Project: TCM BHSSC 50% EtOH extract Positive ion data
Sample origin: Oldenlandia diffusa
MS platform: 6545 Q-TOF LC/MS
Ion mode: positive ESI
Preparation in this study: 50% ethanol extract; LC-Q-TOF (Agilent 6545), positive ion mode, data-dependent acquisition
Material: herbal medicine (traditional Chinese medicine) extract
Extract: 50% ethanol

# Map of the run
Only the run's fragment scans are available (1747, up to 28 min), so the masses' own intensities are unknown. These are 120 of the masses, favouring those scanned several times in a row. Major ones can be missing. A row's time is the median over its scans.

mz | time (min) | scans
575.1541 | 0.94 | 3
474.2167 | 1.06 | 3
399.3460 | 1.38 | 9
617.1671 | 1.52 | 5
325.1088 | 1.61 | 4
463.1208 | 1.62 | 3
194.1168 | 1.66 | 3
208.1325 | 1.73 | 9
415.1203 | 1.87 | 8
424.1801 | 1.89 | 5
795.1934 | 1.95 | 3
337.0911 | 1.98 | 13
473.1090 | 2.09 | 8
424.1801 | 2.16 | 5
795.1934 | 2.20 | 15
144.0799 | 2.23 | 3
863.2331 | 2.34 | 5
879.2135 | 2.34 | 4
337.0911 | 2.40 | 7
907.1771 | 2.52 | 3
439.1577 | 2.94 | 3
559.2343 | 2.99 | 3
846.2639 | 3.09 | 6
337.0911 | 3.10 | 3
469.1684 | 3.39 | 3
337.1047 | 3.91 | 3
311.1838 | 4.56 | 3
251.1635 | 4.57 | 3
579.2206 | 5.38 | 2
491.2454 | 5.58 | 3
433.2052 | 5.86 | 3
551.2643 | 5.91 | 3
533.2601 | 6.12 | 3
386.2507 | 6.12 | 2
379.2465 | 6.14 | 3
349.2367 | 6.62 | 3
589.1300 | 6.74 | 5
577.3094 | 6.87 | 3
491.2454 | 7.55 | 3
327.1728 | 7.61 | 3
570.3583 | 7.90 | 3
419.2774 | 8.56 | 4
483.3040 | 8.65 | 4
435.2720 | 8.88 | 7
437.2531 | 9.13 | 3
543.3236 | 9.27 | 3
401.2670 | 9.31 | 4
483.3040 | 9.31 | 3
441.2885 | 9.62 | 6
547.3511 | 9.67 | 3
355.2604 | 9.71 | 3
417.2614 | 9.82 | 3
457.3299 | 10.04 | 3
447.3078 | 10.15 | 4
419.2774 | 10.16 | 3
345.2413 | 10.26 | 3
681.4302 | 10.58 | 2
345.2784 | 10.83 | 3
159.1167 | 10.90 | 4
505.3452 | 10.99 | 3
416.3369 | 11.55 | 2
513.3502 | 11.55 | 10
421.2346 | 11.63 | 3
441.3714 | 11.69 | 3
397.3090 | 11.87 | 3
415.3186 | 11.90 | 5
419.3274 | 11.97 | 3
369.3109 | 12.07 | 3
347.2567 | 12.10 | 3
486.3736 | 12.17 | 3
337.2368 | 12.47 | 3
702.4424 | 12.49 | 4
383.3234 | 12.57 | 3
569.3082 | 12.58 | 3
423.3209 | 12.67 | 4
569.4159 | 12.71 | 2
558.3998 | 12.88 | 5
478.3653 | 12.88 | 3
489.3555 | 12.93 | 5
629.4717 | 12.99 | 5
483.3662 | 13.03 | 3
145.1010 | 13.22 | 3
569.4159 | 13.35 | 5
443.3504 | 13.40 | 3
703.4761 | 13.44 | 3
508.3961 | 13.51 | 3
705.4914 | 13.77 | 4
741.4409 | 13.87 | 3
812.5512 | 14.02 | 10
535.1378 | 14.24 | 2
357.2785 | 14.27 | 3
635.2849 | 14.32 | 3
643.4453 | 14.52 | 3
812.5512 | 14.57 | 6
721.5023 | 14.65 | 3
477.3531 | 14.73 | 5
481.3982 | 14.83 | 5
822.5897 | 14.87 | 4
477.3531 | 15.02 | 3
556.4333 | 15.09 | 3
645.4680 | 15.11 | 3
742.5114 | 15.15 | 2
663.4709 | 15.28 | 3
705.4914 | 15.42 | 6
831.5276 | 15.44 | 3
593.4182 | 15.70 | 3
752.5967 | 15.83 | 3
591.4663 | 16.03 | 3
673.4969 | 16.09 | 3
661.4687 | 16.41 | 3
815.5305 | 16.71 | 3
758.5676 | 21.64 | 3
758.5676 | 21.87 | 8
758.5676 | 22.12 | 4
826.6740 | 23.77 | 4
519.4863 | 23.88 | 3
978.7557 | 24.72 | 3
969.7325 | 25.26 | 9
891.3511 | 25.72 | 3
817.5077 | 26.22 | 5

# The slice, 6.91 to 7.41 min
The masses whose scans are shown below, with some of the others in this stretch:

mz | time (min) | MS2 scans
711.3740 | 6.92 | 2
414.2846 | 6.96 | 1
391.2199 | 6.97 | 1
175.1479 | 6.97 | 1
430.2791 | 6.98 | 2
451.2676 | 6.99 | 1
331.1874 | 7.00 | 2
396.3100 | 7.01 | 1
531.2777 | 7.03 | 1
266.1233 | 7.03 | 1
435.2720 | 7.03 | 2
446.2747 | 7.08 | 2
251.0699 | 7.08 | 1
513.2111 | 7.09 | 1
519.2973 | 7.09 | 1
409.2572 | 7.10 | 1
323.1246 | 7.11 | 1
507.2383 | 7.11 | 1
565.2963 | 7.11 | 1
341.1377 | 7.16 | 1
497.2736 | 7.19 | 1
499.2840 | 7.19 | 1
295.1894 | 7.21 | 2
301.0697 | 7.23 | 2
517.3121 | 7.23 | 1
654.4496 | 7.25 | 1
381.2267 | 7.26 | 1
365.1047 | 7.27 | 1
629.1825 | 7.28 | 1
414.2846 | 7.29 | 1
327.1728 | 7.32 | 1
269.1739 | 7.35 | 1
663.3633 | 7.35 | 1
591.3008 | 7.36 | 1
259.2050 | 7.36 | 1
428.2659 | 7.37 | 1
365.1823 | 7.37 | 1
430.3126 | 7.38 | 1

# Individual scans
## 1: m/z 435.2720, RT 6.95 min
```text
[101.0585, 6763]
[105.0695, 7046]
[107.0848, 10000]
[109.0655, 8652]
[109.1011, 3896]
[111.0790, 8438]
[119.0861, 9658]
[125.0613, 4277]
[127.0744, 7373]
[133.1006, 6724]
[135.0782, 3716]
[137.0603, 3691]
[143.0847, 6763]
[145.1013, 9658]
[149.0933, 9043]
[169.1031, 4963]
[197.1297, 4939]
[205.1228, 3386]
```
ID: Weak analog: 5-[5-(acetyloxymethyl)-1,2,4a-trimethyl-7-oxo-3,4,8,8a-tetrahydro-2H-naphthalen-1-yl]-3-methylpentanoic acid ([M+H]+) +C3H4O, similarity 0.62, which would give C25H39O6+. Fragments with one fitting formula: 145.1013 C11H13+, 119.0861 C9H11+, 109.1011 C8H13+, 109.0655 C7H9O+, 105.0695 C8H9+.

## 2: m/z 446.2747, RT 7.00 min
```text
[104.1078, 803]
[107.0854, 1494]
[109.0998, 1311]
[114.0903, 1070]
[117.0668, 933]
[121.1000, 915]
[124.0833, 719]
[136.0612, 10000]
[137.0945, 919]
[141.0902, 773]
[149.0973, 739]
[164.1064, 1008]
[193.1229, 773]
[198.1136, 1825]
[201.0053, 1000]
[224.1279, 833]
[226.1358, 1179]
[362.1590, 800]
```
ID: Ion formula probably C22H40NO8+. The call may need more than this one scan.
Peak formulas, by exact mass: 107.0854: C8H11+ | 109.0998: C8H13+ | 137.0945: C9H13O+ | 141.0902: C8H13O2+ | 164.1064: C10H14NO+ | 193.1229: C12H17O2+ | 224.1279: C12H18NO3+

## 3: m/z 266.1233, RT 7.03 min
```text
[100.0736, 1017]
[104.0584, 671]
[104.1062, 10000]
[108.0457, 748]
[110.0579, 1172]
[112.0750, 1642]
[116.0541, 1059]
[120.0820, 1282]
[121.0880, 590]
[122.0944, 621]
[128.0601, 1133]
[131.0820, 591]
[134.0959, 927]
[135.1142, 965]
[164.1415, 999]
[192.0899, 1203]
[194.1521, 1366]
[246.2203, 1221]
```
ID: Fragments with one fitting formula: 104.1062 C5H14NO+. Often a marker: 104.1062 (choline); isomers are possible.

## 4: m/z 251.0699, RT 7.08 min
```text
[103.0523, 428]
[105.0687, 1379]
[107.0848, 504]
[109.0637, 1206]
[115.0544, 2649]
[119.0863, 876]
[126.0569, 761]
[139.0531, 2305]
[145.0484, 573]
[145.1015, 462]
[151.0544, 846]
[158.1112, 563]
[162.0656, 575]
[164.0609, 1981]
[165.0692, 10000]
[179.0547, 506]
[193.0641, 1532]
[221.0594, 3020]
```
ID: Ion formula probably C16H11O3+.
Peak formulas, by exact mass: 115.0544: C9H7+ | 139.0531: C11H7+ | 151.0544: C12H7+ | 165.0692: C13H9+ (C3H2O3 lost) | 193.0641: C14H9O+ (C2H2O2 lost) | 221.0594: C15H9O2+ (CH2O lost)

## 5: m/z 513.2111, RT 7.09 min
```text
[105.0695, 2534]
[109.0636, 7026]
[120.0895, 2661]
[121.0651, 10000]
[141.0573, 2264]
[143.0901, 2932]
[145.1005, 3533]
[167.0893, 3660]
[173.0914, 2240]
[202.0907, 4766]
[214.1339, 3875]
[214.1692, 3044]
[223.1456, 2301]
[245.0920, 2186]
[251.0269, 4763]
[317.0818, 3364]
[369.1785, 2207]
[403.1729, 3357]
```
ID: Fragments with one fitting formula: 145.1005 C11H13+, 105.0695 C8H9+.

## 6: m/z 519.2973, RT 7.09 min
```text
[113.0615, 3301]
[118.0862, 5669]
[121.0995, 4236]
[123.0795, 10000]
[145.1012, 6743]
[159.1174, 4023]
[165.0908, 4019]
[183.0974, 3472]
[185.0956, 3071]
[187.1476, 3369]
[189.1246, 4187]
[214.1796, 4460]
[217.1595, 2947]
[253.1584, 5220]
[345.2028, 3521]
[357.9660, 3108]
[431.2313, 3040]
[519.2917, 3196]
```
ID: Fragments with one fitting formula: 159.1174 C12H15+, 145.1012 C11H13+, 118.0862 C5H12NO2+.

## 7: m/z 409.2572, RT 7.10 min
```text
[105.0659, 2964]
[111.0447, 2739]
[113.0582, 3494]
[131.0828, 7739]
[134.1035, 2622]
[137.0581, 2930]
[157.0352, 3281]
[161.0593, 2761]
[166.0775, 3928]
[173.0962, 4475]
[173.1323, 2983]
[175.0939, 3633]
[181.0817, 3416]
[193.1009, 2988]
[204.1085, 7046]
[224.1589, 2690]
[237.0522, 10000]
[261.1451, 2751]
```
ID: Fragments with one fitting formula: 173.1323 C13H17+, 111.0447 C6H7O2+.

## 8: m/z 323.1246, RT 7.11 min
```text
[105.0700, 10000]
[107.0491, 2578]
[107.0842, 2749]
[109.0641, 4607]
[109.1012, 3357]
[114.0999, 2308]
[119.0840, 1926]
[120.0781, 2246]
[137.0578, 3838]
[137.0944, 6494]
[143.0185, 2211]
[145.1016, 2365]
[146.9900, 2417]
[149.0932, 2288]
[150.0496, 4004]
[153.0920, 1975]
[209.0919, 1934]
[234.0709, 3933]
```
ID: Fragments with one fitting formula: 145.1016 C11H13+, 109.1012 C8H13+, 105.0700 C8H9+.

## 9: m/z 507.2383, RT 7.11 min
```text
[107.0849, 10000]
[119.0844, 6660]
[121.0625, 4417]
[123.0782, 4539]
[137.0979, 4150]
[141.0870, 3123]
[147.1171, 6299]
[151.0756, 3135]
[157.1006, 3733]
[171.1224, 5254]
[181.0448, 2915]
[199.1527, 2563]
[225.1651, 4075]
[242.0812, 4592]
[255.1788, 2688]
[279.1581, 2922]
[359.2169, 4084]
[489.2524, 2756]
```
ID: Fragments with one fitting formula: 157.1006 C12H13+, 147.1171 C11H15+.

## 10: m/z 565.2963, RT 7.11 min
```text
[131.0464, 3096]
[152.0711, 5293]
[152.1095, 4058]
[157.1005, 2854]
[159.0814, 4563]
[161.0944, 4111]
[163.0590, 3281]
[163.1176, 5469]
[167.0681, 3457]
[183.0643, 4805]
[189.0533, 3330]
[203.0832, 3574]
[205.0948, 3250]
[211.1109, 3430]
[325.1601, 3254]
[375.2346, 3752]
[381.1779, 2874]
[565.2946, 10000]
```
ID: Fragments with one fitting formula: 157.1005 C12H13+, 152.0711 C8H10NO2+.

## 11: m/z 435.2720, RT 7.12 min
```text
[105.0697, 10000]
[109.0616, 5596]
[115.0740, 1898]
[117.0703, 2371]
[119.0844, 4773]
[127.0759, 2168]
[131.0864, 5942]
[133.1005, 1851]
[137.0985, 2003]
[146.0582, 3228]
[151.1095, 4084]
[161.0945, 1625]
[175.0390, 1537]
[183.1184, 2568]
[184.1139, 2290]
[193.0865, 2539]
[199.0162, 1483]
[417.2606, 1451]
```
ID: Ion formula probably C25H39O6+.
Peak formulas, by exact mass: 105.0697: C8H9+ | 115.0740: C6H11O2+ | 117.0703: C9H9+ | 119.0844: C9H11+ | 127.0759: C7H11O2+ | 131.0864: C10H11+ | 161.0945: C11H13O+ | 175.0390: C10H7O3+ | 193.0865: C11H13O3+ | 417.2606: C25H37O5+ (H2O lost)

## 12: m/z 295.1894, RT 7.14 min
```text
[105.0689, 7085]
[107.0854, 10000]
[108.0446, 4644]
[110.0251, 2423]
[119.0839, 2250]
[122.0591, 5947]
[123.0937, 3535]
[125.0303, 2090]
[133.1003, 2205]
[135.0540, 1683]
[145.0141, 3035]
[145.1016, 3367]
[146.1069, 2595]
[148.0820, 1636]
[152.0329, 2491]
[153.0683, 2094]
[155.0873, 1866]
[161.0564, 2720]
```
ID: Ion formula probably C17H27O4+. Much of the strong signal is not assigned to this ion.

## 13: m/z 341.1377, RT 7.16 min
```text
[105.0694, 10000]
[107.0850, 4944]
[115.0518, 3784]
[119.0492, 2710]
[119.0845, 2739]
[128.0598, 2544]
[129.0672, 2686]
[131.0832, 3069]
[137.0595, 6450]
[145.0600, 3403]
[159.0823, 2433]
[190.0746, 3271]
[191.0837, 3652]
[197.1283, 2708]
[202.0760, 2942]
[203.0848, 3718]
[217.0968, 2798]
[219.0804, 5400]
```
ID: Ion formula probably C20H21O5+.
Peak formulas, by exact mass: 105.0694: C8H9+ | 107.0850: C8H11+ | 119.0492: C8H7O+ | 119.0845: C9H11+ | 137.0595: C8H9O2+ | 191.0837: C15H11+ | 203.0848: C16H11+ | 219.0804: C16H11O+

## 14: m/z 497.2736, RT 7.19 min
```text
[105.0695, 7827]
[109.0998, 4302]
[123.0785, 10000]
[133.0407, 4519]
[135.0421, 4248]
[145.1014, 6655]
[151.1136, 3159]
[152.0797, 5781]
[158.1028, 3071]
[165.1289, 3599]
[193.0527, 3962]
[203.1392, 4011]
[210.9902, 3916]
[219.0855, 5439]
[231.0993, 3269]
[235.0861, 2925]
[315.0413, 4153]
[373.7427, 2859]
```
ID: Fragments with one fitting formula: 145.1014 C11H13+, 105.0695 C8H9+.

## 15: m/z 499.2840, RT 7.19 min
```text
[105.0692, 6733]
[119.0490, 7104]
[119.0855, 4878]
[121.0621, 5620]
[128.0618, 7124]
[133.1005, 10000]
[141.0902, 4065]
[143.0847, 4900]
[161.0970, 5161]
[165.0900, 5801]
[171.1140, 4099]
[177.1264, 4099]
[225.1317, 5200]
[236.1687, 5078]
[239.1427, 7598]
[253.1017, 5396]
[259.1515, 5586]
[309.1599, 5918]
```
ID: Fragments with one fitting formula: 119.0855 C9H11+.

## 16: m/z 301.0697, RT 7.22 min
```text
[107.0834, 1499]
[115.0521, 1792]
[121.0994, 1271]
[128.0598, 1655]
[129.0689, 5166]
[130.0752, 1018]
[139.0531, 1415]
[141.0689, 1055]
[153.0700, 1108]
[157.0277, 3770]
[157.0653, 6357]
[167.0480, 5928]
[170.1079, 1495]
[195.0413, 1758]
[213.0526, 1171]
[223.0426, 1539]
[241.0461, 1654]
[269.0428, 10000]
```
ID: Composition C16H13O6+; not identified further.
Peak formulas, by exact mass: 129.0689: C10H9+ | 139.0531: C11H7+ | 141.0689: C11H9+ | 153.0700: C12H9+ | 157.0653: C11H9O+ | 167.0480: C12H7O+ | 213.0526: C13H9O3+ (C3H4O3 lost) | 269.0428: C15H9O5+ (CH4O lost)

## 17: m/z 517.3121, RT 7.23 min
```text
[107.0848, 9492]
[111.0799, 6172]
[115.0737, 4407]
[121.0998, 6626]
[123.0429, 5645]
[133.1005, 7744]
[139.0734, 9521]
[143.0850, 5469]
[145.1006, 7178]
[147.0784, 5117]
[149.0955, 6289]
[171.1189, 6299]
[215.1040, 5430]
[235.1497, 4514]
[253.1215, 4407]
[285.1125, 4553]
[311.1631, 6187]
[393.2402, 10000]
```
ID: Ion formula probably C30H45O7+. This ion alone may not settle the call.
Peak formulas, by exact mass: 107.0848: C8H11+ | 111.0799: C7H11O+ | 115.0737: C6H11O2+ | 123.0429: C7H7O2+ | 143.0850: C11H11+ | 145.1006: C11H13+ | 149.0955: C10H13O+ | 215.1040: C14H15O2+ | 253.1215: C17H17O2+ | 285.1125: C17H17O4+ | 311.1631: C20H23O3+

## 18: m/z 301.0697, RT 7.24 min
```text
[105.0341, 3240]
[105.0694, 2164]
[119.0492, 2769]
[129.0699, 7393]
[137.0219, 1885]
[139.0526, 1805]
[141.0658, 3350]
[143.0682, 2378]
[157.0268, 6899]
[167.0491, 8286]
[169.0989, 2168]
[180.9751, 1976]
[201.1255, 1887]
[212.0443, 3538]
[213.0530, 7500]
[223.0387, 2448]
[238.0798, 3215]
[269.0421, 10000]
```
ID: Composition C16H13O6+; not identified further.
Peak formulas, by exact mass: 105.0341: C7H5O+ | 105.0694: C8H9+ | 119.0492: C8H7O+ | 129.0699: C10H9+ | 137.0219: C7H5O3+ | 139.0526: C11H7+ | 167.0491: C12H7O+ | 213.0530: C13H9O3+ (C3H4O3 lost) | 269.0421: C15H9O5+ (CH4O lost)

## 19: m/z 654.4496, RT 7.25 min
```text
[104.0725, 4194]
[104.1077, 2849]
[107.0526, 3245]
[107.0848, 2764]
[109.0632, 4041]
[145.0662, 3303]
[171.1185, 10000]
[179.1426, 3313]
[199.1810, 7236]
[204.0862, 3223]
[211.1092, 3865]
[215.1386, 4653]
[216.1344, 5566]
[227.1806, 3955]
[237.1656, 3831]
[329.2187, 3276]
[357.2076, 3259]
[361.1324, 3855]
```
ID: Fragments with one fitting formula: 104.1077 C5H14NO+. Often a marker: 104.1077 (choline); isomers are possible.

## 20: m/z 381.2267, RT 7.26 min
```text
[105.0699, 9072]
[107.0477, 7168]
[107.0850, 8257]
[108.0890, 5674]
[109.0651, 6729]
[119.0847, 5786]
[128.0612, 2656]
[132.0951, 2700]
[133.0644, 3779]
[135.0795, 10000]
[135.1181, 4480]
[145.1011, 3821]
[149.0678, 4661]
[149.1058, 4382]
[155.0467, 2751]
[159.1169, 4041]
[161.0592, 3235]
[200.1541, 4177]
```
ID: Fragments with one fitting formula: 159.1169 C12H15+, 145.1011 C11H13+, 107.0850 C8H11+, 105.0699 C8H9+.

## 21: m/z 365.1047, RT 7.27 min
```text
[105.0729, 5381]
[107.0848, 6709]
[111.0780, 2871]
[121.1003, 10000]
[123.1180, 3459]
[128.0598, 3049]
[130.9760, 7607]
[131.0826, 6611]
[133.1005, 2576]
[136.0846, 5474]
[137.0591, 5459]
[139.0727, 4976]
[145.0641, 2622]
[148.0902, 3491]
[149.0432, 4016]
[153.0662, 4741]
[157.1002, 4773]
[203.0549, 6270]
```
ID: Unassigned.

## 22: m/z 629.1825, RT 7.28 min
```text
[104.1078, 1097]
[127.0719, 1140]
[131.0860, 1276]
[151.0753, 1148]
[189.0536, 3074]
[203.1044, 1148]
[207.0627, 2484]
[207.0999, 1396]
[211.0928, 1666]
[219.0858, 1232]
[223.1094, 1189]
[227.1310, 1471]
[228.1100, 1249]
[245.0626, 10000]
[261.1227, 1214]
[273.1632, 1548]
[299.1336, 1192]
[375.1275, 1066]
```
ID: Formula candidates: C26H33N2O16+ 0.08. Fragments with one fitting formula: 131.0860 C10H11+, 104.1078 C5H14NO+.

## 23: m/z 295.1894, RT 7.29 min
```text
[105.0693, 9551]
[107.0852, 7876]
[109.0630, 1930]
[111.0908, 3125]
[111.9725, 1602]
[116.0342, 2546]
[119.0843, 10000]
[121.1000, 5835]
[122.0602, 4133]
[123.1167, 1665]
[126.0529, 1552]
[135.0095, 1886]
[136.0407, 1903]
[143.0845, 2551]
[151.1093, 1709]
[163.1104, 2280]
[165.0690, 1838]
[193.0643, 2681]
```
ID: Ion formula probably C17H27O4+.
Peak formulas, by exact mass: 105.0693: C8H9+ | 107.0852: C8H11+ | 109.0630: C7H9O+ | 119.0843: C9H11+ | 123.1167: C9H15+ | 143.0845: C11H11+ | 163.1104: C11H15O+

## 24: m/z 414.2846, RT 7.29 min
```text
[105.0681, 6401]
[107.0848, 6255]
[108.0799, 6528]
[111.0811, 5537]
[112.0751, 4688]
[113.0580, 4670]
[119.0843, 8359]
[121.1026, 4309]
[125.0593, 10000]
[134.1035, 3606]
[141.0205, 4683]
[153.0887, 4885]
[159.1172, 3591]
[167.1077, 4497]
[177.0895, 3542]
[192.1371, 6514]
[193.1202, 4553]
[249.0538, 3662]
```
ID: Ion formula probably C22H40NO6+.
Peak formulas, by exact mass: 105.0681: C8H9+ | 107.0848: C8H11+ | 108.0799: C7H10N+ | 111.0811: C7H11O+ | 112.0751: C6H10NO+ | 113.0580: C6H9O2+ | 119.0843: C9H11+ | 125.0593: C7H9O2+ | 159.1172: C12H15+ | 177.0895: C11H13O2+ | 192.1371: C12H18NO+ | 193.1202: C12H17O2+

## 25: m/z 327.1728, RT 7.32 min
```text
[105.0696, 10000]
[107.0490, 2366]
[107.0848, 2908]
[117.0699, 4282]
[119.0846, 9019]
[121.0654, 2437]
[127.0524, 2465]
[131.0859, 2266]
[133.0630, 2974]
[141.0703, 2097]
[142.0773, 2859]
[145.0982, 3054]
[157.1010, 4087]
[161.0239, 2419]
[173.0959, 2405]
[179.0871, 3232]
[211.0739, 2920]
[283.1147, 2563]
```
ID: Fragments with one fitting formula: 157.1010 C12H13+, 141.0703 C11H9+, 131.0859 C10H11+, 121.0654 C8H9O+, 117.0699 C9H9+, 105.0696 C8H9+.

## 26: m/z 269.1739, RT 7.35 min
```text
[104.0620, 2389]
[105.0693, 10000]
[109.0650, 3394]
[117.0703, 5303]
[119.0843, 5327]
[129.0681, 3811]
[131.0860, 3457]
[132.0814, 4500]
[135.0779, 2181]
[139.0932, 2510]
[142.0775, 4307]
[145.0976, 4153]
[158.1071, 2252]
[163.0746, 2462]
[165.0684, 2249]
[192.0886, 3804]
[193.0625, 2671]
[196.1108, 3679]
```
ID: C15H25O4+; most likely C15H24O4 as [M+H]+. No structure assigned.
Peak formulas, by exact mass: 105.0693: C8H9+ | 109.0650: C7H9O+ | 117.0703: C9H9+ | 119.0843: C9H11+ | 129.0681: C10H9+ | 131.0860: C10H11+

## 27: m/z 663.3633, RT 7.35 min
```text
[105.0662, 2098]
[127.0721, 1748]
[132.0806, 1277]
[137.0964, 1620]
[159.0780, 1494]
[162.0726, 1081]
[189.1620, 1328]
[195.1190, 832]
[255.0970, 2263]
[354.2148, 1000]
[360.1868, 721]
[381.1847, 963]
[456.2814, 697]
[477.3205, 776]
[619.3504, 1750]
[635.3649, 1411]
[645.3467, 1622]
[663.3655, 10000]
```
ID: Mass differences fit H2O to 645.3467, CO to 635.3649. Fragments with one fitting formula: 132.0806 C9H10N+.

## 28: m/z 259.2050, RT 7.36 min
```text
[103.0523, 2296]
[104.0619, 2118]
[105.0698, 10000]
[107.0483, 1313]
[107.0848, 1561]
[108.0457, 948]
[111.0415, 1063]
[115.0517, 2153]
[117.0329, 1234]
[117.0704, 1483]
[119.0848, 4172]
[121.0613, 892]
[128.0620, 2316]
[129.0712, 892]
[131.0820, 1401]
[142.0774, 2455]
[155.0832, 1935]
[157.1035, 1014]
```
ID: Composition C18H27O+; not identified further. Likely class: Prenol lipids.
Peak formulas, by exact mass: 105.0698: C8H9+ | 107.0483: C7H7O+ | 107.0848: C8H11+ | 117.0329: C8H5O+ | 117.0704: C9H9+ | 119.0848: C9H11+

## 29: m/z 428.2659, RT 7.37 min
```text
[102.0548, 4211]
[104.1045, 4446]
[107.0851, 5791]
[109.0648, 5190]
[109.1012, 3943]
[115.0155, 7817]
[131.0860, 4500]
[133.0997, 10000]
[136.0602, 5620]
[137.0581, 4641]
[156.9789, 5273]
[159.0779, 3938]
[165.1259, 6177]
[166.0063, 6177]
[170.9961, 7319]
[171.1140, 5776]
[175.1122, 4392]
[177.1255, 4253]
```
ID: Fragments with one fitting formula: 131.0860 C10H11+, 109.1012 C8H13+, 107.0851 C8H11+, 102.0548 C4H8NO2+.

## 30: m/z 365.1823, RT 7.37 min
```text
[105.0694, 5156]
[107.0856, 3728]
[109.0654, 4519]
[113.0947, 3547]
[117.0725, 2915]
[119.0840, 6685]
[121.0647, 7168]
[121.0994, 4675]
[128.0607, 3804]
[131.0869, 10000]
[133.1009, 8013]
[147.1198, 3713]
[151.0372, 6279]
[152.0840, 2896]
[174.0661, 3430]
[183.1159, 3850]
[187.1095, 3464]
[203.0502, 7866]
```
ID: Fragments with one fitting formula: 109.0654 C7H9O+, 107.0856 C8H11+, 105.0694 C8H9+.

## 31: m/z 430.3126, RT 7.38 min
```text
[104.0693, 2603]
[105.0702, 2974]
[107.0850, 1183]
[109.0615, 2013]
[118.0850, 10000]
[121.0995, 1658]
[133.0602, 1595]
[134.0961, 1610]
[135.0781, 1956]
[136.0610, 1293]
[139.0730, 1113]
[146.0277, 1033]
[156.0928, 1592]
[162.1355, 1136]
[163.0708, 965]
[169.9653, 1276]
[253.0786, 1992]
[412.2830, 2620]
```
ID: Fragments with one fitting formula: 134.0961 C9H12N+, 118.0850 C5H12NO2+, 107.0850 C8H11+, 105.0702 C8H9+, 104.0693 C4H10NO2+.

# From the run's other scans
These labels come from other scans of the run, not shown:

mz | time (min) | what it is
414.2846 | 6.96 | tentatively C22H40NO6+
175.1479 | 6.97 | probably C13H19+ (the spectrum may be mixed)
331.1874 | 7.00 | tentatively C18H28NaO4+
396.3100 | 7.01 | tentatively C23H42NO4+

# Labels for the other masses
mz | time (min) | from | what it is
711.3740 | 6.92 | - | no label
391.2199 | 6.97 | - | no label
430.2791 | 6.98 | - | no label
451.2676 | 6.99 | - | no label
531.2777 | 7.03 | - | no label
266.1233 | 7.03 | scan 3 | no label
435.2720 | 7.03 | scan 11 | tentatively C25H39O6+
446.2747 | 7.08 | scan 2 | tentatively C22H40NO8+
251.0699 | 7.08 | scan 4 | tentatively C16H11O3+
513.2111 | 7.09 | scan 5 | no label
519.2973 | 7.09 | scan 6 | no label
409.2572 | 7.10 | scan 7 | no label
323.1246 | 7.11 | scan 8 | no label
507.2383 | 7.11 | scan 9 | no label
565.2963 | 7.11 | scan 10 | no label
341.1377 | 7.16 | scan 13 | tentatively C20H21O5+
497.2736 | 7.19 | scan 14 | no label
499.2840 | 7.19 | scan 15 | no label
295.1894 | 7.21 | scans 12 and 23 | tentatively C17H27O4+ (the spectrum may be mixed)
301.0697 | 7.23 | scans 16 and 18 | C16H13O6+
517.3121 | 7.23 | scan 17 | tentatively C30H45O7+
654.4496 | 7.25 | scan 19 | no label
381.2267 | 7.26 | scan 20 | no label
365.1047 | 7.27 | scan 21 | no label
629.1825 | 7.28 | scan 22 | no label
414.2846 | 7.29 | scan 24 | tentatively C22H40NO6+
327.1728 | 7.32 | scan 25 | no label
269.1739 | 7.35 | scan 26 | probably C15H24O4 [M+H]+
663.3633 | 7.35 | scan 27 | no label
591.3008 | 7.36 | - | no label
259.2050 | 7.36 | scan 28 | C18H27O+
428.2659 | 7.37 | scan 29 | no label
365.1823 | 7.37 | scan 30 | no label
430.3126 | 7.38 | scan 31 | no label